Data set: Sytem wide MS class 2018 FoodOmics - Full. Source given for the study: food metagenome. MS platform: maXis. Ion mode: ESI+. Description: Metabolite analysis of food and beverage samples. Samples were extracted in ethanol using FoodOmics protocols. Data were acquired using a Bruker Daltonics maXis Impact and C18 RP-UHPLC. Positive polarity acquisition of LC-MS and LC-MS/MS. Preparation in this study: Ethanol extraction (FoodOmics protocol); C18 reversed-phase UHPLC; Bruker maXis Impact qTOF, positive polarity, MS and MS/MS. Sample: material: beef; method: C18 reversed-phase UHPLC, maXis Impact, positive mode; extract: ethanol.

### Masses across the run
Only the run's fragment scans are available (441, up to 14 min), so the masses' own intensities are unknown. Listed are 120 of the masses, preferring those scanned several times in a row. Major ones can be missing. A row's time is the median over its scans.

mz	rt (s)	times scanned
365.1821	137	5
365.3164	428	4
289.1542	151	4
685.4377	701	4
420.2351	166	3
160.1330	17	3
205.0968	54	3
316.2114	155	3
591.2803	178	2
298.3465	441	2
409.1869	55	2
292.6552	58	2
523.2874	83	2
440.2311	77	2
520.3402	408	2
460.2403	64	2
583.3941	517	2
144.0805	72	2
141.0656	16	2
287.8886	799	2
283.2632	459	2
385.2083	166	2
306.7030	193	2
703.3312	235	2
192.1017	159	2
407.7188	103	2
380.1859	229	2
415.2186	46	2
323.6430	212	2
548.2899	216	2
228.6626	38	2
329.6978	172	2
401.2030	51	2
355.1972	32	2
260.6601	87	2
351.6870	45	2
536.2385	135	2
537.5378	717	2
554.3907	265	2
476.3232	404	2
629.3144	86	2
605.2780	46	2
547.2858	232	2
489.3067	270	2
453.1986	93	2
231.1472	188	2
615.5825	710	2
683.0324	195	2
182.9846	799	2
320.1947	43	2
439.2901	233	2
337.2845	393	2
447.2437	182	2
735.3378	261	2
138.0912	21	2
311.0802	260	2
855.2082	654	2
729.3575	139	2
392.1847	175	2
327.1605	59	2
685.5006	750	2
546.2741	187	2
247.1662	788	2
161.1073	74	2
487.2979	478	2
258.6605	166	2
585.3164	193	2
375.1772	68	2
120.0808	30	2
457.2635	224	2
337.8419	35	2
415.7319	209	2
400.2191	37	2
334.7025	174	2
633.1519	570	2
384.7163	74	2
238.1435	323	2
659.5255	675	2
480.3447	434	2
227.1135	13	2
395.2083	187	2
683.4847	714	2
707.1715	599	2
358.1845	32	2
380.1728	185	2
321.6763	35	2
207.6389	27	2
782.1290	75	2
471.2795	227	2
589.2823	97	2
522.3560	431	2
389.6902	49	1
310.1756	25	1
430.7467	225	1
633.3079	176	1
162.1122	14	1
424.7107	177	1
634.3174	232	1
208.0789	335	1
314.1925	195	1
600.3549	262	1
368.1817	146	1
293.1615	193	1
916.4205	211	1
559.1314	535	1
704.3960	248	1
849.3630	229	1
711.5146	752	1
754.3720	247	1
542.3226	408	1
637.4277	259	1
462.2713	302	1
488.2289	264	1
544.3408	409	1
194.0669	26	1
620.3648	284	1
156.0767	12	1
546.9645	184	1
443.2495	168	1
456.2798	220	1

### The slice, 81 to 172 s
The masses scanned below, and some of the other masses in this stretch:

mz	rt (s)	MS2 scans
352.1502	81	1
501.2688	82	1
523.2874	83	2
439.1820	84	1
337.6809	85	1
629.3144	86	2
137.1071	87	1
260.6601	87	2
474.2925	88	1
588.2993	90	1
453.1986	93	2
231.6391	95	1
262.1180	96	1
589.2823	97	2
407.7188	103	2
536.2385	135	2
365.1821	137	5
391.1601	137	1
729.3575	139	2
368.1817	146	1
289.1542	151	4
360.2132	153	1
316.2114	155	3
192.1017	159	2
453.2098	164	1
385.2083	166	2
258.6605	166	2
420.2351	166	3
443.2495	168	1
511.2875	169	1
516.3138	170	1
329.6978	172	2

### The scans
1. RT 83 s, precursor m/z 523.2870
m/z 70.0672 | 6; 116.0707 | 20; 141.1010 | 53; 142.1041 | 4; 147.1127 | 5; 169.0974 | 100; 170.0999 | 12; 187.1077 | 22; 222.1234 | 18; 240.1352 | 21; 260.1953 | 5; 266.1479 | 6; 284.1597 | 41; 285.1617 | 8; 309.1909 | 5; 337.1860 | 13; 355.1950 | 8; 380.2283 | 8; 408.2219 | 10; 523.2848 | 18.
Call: Likely CC(N)C(=O)N1CCCC1C(=O)NC(C)C(=O)N1CCCC1C(=O)NC(C)C(=O)N1CCCC1C(=O)O or a close isomer (C24H38N6O7, [M+H]+). (p = 0.77). Likely class: Polypeptides.
Peak assignments:
- m/z 116.0707 C5H10NO2+
- m/z 147.1127 C6H15N2O2+
- m/z 169.0974 C8H13N2O2+
- m/z 187.1077 C8H15N2O3+
- m/z 222.1234 C11H16N3O2+
- m/z 240.1352 C11H18N3O3+
- m/z 337.1860 C16H25N4O4+
- m/z 355.1950 C11H27N6O7+
- m/z 380.2283 C18H30N5O4+
- m/z 523.2848 precursor

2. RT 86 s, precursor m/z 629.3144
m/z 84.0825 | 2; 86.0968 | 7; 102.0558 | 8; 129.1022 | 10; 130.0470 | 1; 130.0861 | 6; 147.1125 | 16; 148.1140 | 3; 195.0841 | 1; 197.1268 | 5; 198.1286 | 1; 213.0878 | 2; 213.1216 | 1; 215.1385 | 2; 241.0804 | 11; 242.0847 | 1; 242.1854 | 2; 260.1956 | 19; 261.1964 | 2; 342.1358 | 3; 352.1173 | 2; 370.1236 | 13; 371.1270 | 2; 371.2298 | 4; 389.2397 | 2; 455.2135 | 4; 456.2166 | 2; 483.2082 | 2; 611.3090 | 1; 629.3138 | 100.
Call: Ion C27H45N6O11+, likely [M+H]+ of C27H44N6O11; structure open. (p = 0.95). Likely class: Polypeptides.
Ranked candidates:
- CCC(C)C(NC(=O)C(CCC(=O)O)NC(=O)C(CCC(=O)O)NC(=O)C1CCC(=O)N1)C(=O)NC(CCCCN)C(=O)O as [M+H]+ (in silico): 8%
- CC(C)CC(NC(=O)C(CCC(=O)O)NC(=O)C(CCC(=O)O)NC(=O)C1CCC(=O)N1)C(=O)NC(CCCCN)C(=O)O as [M+H]+ (in silico): 7%
- CC(C)CC(NC(=O)C(CCC(=O)O)NC(=O)C(CCC(=O)O)NC(=O)C(N)CCC(=O)O)C(=O)NC(CCCCN)C(=O)O as [M+H-H2O]+: 3%
- none of these: 82%
Peak assignments:
- m/z 86.0968 C5H12N+
- m/z 102.0558 C4H8NO2+
- m/z 129.1022 C6H13N2O+
- m/z 130.0861 C6H12NO2+
- m/z 147.1125 C6H15N2O2+
- m/z 197.1268 C8H15N5O+•
- m/z 215.1385 C10H19N2O3+
- m/z 389.2397 C17H33N4O6+
- m/z 455.2135 C20H31N4O8+
- m/z 483.2082 C21H31N4O9+
- m/z 629.3138 precursor

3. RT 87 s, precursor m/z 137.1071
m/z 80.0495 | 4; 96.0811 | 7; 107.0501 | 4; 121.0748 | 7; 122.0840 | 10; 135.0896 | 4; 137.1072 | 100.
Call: Ion formula C8H13N2+; adduct and structure open. (p = 1.00). Likely class: Diazines.
Peak assignments:
- m/z 80.0495 C5H6N+ loss of C3H7N
- m/z 96.0811 C6H10N+ loss of C2H3N
- m/z 122.0840 C7H10N2+•
- m/z 137.1072 precursor

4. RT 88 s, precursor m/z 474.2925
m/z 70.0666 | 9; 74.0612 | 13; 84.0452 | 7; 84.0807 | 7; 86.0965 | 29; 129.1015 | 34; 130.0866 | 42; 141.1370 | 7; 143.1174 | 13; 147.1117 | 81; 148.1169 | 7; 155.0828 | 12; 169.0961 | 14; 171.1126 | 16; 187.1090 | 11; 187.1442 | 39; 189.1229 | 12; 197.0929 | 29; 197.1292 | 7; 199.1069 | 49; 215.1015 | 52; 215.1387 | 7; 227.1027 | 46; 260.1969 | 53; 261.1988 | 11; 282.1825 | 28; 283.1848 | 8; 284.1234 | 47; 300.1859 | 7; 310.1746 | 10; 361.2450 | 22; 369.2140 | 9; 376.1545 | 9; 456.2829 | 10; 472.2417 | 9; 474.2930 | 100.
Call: Ion C21H40N5O7+, likely [M+H]+ of C21H39N5O7; structure open. (p = 0.94). Likely class: Carboxylic acids and derivatives.
Ranked candidates for C21H39N5O7 [M+H]+:
- CC(=O)NC(C)C(=O)NC(C(=O)NC(CC(C)C)C(=O)NC(CCCCN)C(=O)O)C(C)O (in silico): 13%
- none of these: 87%
Peak assignments:
- m/z 84.0452 C4H6NO+
- m/z 84.0807 C5H10N+
- m/z 86.0965 C5H12N+
- m/z 129.1015 C6H13N2O+
- m/z 130.0866 C6H12NO2+
- m/z 143.1174 C7H15N2O+
- m/z 169.0961 C6H11N5O+•
- m/z 171.1126 C8H15N2O2+
- m/z 187.1090 C8H15N2O3+
- m/z 187.1442 C9H19N2O2+
- m/z 189.1229 C8H17N2O3+
- m/z 197.0929 C9H13N2O3+
- m/z 197.1292 C10H17N2O2+
- m/z 215.1015 C7H13N5O3+•
- m/z 215.1387 C10H19N2O3+
- m/z 227.1027 C10H15N2O4+
- m/z 260.1969 C12H26N3O3+
- m/z 282.1825 C14H24N3O3+
- m/z 284.1234 C12H18N3O5+
- m/z 361.2450 C16H33N4O5+
- m/z 369.2140 C17H29N4O5+
- m/z 456.2829 C21H38N5O6+ loss of H2O
- m/z 474.2930 precursor

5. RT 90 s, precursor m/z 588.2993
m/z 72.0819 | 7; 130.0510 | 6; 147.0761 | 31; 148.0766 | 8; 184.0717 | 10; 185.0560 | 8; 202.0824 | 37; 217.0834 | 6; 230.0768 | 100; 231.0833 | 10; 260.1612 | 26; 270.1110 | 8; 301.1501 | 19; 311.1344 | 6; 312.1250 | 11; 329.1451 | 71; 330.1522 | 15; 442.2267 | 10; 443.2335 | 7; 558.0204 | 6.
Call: Small ions: 147.0761 C5H11N2O3+, 130.0510 C5H8NO3+.

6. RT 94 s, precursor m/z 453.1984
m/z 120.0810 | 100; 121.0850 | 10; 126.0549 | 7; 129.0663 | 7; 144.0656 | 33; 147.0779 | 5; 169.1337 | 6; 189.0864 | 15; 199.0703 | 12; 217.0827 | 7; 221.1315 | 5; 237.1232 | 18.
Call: Ion C20H29N4O8+, likely [M+H]+ of C20H28N4O8; structure open. (p = 0.98). Likely class: Polypeptides.
Peak assignments:
- m/z 120.0810 C8H10N+
- m/z 126.0549 C6H8NO2+
- m/z 129.0663 C5H9N2O2+
- m/z 144.0656 C6H10NO3+
- m/z 169.1337 C9H17N2O+
- m/z 189.0864 C7H13N2O4+
- m/z 217.0827 C8H13N2O5+
- m/z 221.1315 C17H17+
- m/z 237.1232 C12H17N2O3+

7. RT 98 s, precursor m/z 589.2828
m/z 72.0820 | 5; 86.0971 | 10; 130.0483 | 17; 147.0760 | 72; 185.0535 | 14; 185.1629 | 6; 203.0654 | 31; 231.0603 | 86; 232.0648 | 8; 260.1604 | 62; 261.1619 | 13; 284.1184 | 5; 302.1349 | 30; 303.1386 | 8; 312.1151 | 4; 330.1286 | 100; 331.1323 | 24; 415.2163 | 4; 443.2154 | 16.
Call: Ion C24H41N6O11+, likely [M+H]+ of C24H40N6O11; structure open. (p = 0.99). Likely class: Carboxylic acids and derivatives.
Peak assignments:
- m/z 86.0971 C5H12N+
- m/z 147.0760 C5H11N2O3+
- m/z 260.1604 C11H22N3O4+
- m/z 284.1184 C19H14N3+
- m/z 302.1349 C12H20N3O6+
- m/z 443.2154 C19H31N4O8+

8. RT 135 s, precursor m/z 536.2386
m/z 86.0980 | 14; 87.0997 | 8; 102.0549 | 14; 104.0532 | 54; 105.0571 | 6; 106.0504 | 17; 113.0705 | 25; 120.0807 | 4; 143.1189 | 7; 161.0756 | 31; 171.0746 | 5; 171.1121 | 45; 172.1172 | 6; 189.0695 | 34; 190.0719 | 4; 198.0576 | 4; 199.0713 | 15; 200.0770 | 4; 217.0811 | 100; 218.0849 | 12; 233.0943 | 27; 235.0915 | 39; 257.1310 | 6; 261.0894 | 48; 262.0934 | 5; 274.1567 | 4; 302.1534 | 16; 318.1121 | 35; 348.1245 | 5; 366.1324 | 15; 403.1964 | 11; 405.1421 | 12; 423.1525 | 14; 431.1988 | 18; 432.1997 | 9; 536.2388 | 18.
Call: Ion C21H38N5O9S+, likely [M+H]+ of C21H37N5O9S; structure open. (p = 0.99). Likely class: Polypeptides.
Peak assignments:
- m/z 102.0549 C4H8NO2+
- m/z 104.0532 C4H10NS+
- m/z 106.0504 C3H8NO3+
- m/z 113.0705 C5H9N2O+
- m/z 120.0807 C8H10N+
- m/z 143.1189 C7H15N2O+
- m/z 199.0713 C8H11N2O4+
- m/z 302.1534 C13H24N3O3S+
- m/z 318.1121 C12H20N3O5S+
- m/z 366.1324 C13H24N3O7S+
- m/z 405.1421 C15H25N4O7S+
- m/z 423.1525 C15H27N4O8S+
- m/z 536.2388 precursor

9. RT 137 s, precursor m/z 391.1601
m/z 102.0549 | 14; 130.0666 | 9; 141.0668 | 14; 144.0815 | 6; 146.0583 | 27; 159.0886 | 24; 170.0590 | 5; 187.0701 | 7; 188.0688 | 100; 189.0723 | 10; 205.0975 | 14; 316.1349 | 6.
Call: Ion C18H23N4O6+, likely [M+H]+ of C18H22N4O6; structure open. (p = 0.99). Likely class: Carboxylic acids and derivatives.
Peak assignments:
- m/z 102.0549 C4H8NO2+
- m/z 141.0668 C6H9N2O2+
- m/z 144.0815 C10H10N+
- m/z 159.0886 C5H11N4O2+
- m/z 205.0975 C11H13N2O2+

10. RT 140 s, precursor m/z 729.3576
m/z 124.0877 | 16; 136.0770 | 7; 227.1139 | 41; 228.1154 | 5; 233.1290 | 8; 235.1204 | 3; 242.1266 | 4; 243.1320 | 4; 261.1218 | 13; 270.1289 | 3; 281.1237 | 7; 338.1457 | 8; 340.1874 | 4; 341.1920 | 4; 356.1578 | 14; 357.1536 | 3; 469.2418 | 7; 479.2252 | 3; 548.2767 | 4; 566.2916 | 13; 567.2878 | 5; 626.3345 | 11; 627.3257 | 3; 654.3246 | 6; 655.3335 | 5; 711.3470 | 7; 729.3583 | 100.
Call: Ion C34H49N8O10+, likely [M+H]+ of C34H48N8O10; structure open. (p = 0.96). Likely class: Polypeptides.
Peak assignments:
- m/z 124.0877 C6H10N3+
- m/z 233.1290 C13H17N2O2+
- m/z 261.1218 C10H13N8O+
- m/z 567.2878 C24H39N8O8+
- m/z 627.3257 C30H43N8O7+
- m/z 654.3246 C32H44N7O8+ loss of C2H5NO2
- m/z 711.3470 C34H47N8O9+ loss of H2O
- m/z 729.3583 precursor

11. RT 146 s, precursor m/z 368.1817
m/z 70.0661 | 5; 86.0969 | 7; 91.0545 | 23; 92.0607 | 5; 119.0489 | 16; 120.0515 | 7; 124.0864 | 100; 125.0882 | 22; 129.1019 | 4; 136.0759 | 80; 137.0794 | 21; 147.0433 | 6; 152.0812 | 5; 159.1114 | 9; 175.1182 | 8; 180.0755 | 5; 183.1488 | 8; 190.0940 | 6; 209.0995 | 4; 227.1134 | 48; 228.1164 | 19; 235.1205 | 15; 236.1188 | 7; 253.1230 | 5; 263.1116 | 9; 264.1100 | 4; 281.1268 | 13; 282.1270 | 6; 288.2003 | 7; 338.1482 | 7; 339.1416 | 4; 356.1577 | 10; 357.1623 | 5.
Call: Ion C17H26N3O6+, likely [M+H]+ of C17H25N3O6; structure open. (p = 0.75).
Peak assignments:
- m/z 70.0661 C4H8N+
- m/z 86.0969 C5H12N+
- m/z 91.0545 C7H7+
- m/z 119.0489 C8H7O+
- m/z 124.0864 C6H10N3+
- m/z 129.1019 C6H13N2O+
- m/z 136.0759 C8H10NO+
- m/z 152.0812 C7H10N3O+
- m/z 183.1488 C10H19N2O+
- m/z 235.1205 C13H17NO3+•
- m/z 236.1188 C15H14N3+
- m/z 281.1268 C14H19NO5+•

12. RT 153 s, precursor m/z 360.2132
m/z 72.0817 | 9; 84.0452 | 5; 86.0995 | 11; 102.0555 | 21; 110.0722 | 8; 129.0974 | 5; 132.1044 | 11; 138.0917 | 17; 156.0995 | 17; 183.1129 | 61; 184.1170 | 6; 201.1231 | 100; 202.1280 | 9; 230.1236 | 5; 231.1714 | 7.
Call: [M+H]+ of C16H29N3O6; a weak lead is Glu-Val-Leu, CC(C)CC(NC(=O)C(NC(=O)C(N)CCC(=O)O)C(C)C)C(=O)O or something close to it. (p = 0.52).
Ranked candidates for C16H29N3O6 [M+H]+:
- Glu-Val-Leu, CC(C)CC(NC(=O)C(NC(=O)C(N)CCC(=O)O)C(C)C)C(=O)O: 32%
- Glu-Val-Ile, CCC(C)C(NC(=O)C(NC(=O)C(N)CCC(=O)O)C(C)C)C(=O)O: 11%
- none of these: 57%
Peak assignments:
- m/z 72.0817 C4H10N+
- m/z 84.0452 C4H6NO+
- m/z 102.0555 C4H8NO2+
- m/z 110.0722 C5H8N3+
- m/z 138.0917 C8H12NO+
- m/z 183.1129 C9H15N2O2+
- m/z 201.1231 C9H17N2O3+
- m/z 231.1714 C11H23N2O3+

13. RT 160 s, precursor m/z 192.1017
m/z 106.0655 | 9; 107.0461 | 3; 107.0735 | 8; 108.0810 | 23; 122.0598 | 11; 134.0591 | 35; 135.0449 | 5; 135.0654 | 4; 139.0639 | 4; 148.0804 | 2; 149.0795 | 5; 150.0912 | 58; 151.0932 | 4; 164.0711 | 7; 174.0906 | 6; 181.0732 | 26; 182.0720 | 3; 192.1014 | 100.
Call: Ion formula C11H14NO2+; adduct and structure open. (p = 1.00). Likely class: Pyridines and derivatives.
Peak assignments:
- m/z 106.0655 C7H8N+ loss of C4H6O2
- m/z 107.0735 C7H9N+•
- m/z 108.0810 C7H10N+ loss of C4H4O2
- m/z 122.0598 C7H8NO+ loss of C4H6O
- m/z 135.0449 C8H7O2+ loss of C3H7N
- m/z 150.0912 C9H12NO+ loss of C2H2O
- m/z 164.0711 C9H10NO2+ loss of C2H4
- m/z 174.0906 C11H12NO+ loss of H2O
- m/z 192.1014 precursor

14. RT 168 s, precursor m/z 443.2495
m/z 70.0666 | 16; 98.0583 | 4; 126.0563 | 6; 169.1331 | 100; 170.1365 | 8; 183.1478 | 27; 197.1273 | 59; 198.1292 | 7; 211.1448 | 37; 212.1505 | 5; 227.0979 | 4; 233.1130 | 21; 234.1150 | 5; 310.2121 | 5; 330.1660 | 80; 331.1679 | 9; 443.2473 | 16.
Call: Ion C20H35N4O7+, likely [M+H]+ of C20H34N4O7; structure open. (p = 0.90).
Ranked candidates for C20H34N4O7 [M+H]+:
- CCC(C)C(N)C(=O)N1CCCC1C(=O)NC(C(=O)NC(CC(=O)O)C(=O)O)C(C)C (in silico): 8%
- CC(C)CC(N)C(=O)N1CCCC1C(=O)NC(C(=O)NC(CC(=O)O)C(=O)O)C(C)C (in silico): 5%
- none of these: 87%
Peak assignments:
- m/z 169.1331 C9H17N2O+
- m/z 211.1448 C11H19N2O2+
- m/z 227.0979 C5H15N4O6+
- m/z 233.1130 C9H17N2O5+
- m/z 310.2121 C16H28N3O3+
- m/z 330.1660 C14H24N3O6+
- m/z 443.2473 precursor

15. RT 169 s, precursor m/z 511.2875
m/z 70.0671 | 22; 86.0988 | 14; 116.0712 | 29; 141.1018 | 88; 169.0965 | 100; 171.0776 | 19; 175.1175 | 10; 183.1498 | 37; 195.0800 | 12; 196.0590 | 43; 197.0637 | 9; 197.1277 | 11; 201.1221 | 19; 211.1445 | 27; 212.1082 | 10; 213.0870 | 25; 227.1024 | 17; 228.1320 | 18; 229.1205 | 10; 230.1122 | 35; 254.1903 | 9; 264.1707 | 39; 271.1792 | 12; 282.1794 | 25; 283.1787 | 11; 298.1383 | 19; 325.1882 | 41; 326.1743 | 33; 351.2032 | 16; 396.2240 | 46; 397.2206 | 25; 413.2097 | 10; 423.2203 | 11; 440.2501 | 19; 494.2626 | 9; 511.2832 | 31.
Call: Ion C23H39N6O7+, likely [M+H]+ of C23H38N6O7; structure open. (p = 0.91).
Ranked candidates for C23H38N6O7 [M+H]+:
- CC(C)CC(NC(=O)C1CCCN1C(=O)C(C)N)C(=O)NC(CC(N)=O)C(=O)N1CCCC1C(=O)O (in silico): 17%
- none of these: 83%
Peak assignments:
- m/z 116.0712 C5H10NO2+
- m/z 141.1018 C7H13N2O+
- m/z 169.0965 C8H13N2O2+
- m/z 171.0776 C7H11N2O3+
- m/z 183.1498 C10H19N2O+
- m/z 195.0800 C14H11O+
- m/z 211.1445 C11H19N2O2+
- m/z 212.1082 C14H14NO+
- m/z 213.0870 C9H13N2O4+
- m/z 227.1024 C10H15N2O4+
- m/z 228.1320 C8H16N6O2+•
- m/z 229.1205 C11H13N6+
- m/z 230.1122 C7H14N6O3+•
- m/z 254.1903 C18H24N+
- m/z 264.1707 C14H22N3O2+
- m/z 298.1383 C11H18N6O4+•
- m/z 325.1882 C15H25N4O4+
- m/z 326.1743 C20H24NO3+
- m/z 351.2032 C17H27N4O4+
- m/z 396.2240 C18H30N5O5+
- m/z 440.2501 C20H34N5O6+ loss of C3H5NO
- m/z 494.2626 C23H36N5O7+ loss of NH3
- m/z 511.2832 precursor

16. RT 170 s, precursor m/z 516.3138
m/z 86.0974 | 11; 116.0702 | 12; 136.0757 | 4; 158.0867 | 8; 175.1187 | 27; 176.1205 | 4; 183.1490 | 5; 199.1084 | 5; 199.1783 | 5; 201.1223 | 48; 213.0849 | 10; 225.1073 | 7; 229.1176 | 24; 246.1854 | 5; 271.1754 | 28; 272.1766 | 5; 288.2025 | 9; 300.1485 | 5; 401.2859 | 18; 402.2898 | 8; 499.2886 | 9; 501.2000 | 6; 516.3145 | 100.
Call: Ion C22H42N7O7+, likely [M+H]+ of C22H41N7O7; structure open. This scan alone may not settle the call. (p = 0.91).
Peak assignments:
- m/z 86.0974 C5H12N+
- m/z 116.0702 C5H10NO2+
- m/z 136.0757 C8H10NO+
- m/z 175.1187 C6H15N4O2+
- m/z 183.1490 C10H19N2O+
- m/z 199.1084 C9H15N2O3+
- m/z 229.1176 C10H17N2O4+
- m/z 246.1854 C16H24NO+
- m/z 288.2025 C12H26N5O3+
- m/z 401.2859 C18H37N6O4+
- m/z 499.2886 C22H39N6O7+ loss of NH3
- m/z 516.3145 precursor

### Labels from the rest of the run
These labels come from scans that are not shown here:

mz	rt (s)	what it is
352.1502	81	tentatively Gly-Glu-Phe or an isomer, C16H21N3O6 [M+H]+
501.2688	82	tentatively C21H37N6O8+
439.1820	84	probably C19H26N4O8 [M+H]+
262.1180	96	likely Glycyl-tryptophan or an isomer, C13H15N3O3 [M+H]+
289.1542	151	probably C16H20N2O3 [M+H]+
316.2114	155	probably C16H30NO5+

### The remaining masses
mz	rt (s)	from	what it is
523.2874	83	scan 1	likely CC(N)C(=O)N1CCCC1C(=O)NC(C)C(=O)N1CCCC1C(=O)NC(C)C(=O)N1CCCC1C(=O)O or an isomer, C24H38N6O7 [M+H]+
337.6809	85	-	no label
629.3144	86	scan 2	probably C27H44N6O11 [M+H]+
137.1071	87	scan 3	C8H13N2+
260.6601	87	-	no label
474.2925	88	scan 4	probably C21H39N5O7 [M+H]+
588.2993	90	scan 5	no label
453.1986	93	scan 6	probably C20H28N4O8 [M+H]+
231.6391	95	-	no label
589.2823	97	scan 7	probably C24H40N6O11 [M+H]+
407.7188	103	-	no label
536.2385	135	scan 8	probably C21H37N5O9S [M+H]+
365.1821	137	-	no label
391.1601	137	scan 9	probably C18H22N4O6 [M+H]+
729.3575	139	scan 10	probably C34H48N8O10 [M+H]+
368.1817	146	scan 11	probably C17H25N3O6 [M+H]+
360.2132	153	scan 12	tentatively Glu-Val-Leu or an isomer, C16H29N3O6 [M+H]+
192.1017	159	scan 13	C11H14NO2+
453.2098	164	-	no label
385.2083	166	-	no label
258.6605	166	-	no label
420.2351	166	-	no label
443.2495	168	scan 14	probably C20H34N4O7 [M+H]+
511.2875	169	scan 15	probably C23H38N6O7 [M+H]+
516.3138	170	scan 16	probably C22H41N7O7 [M+H]+
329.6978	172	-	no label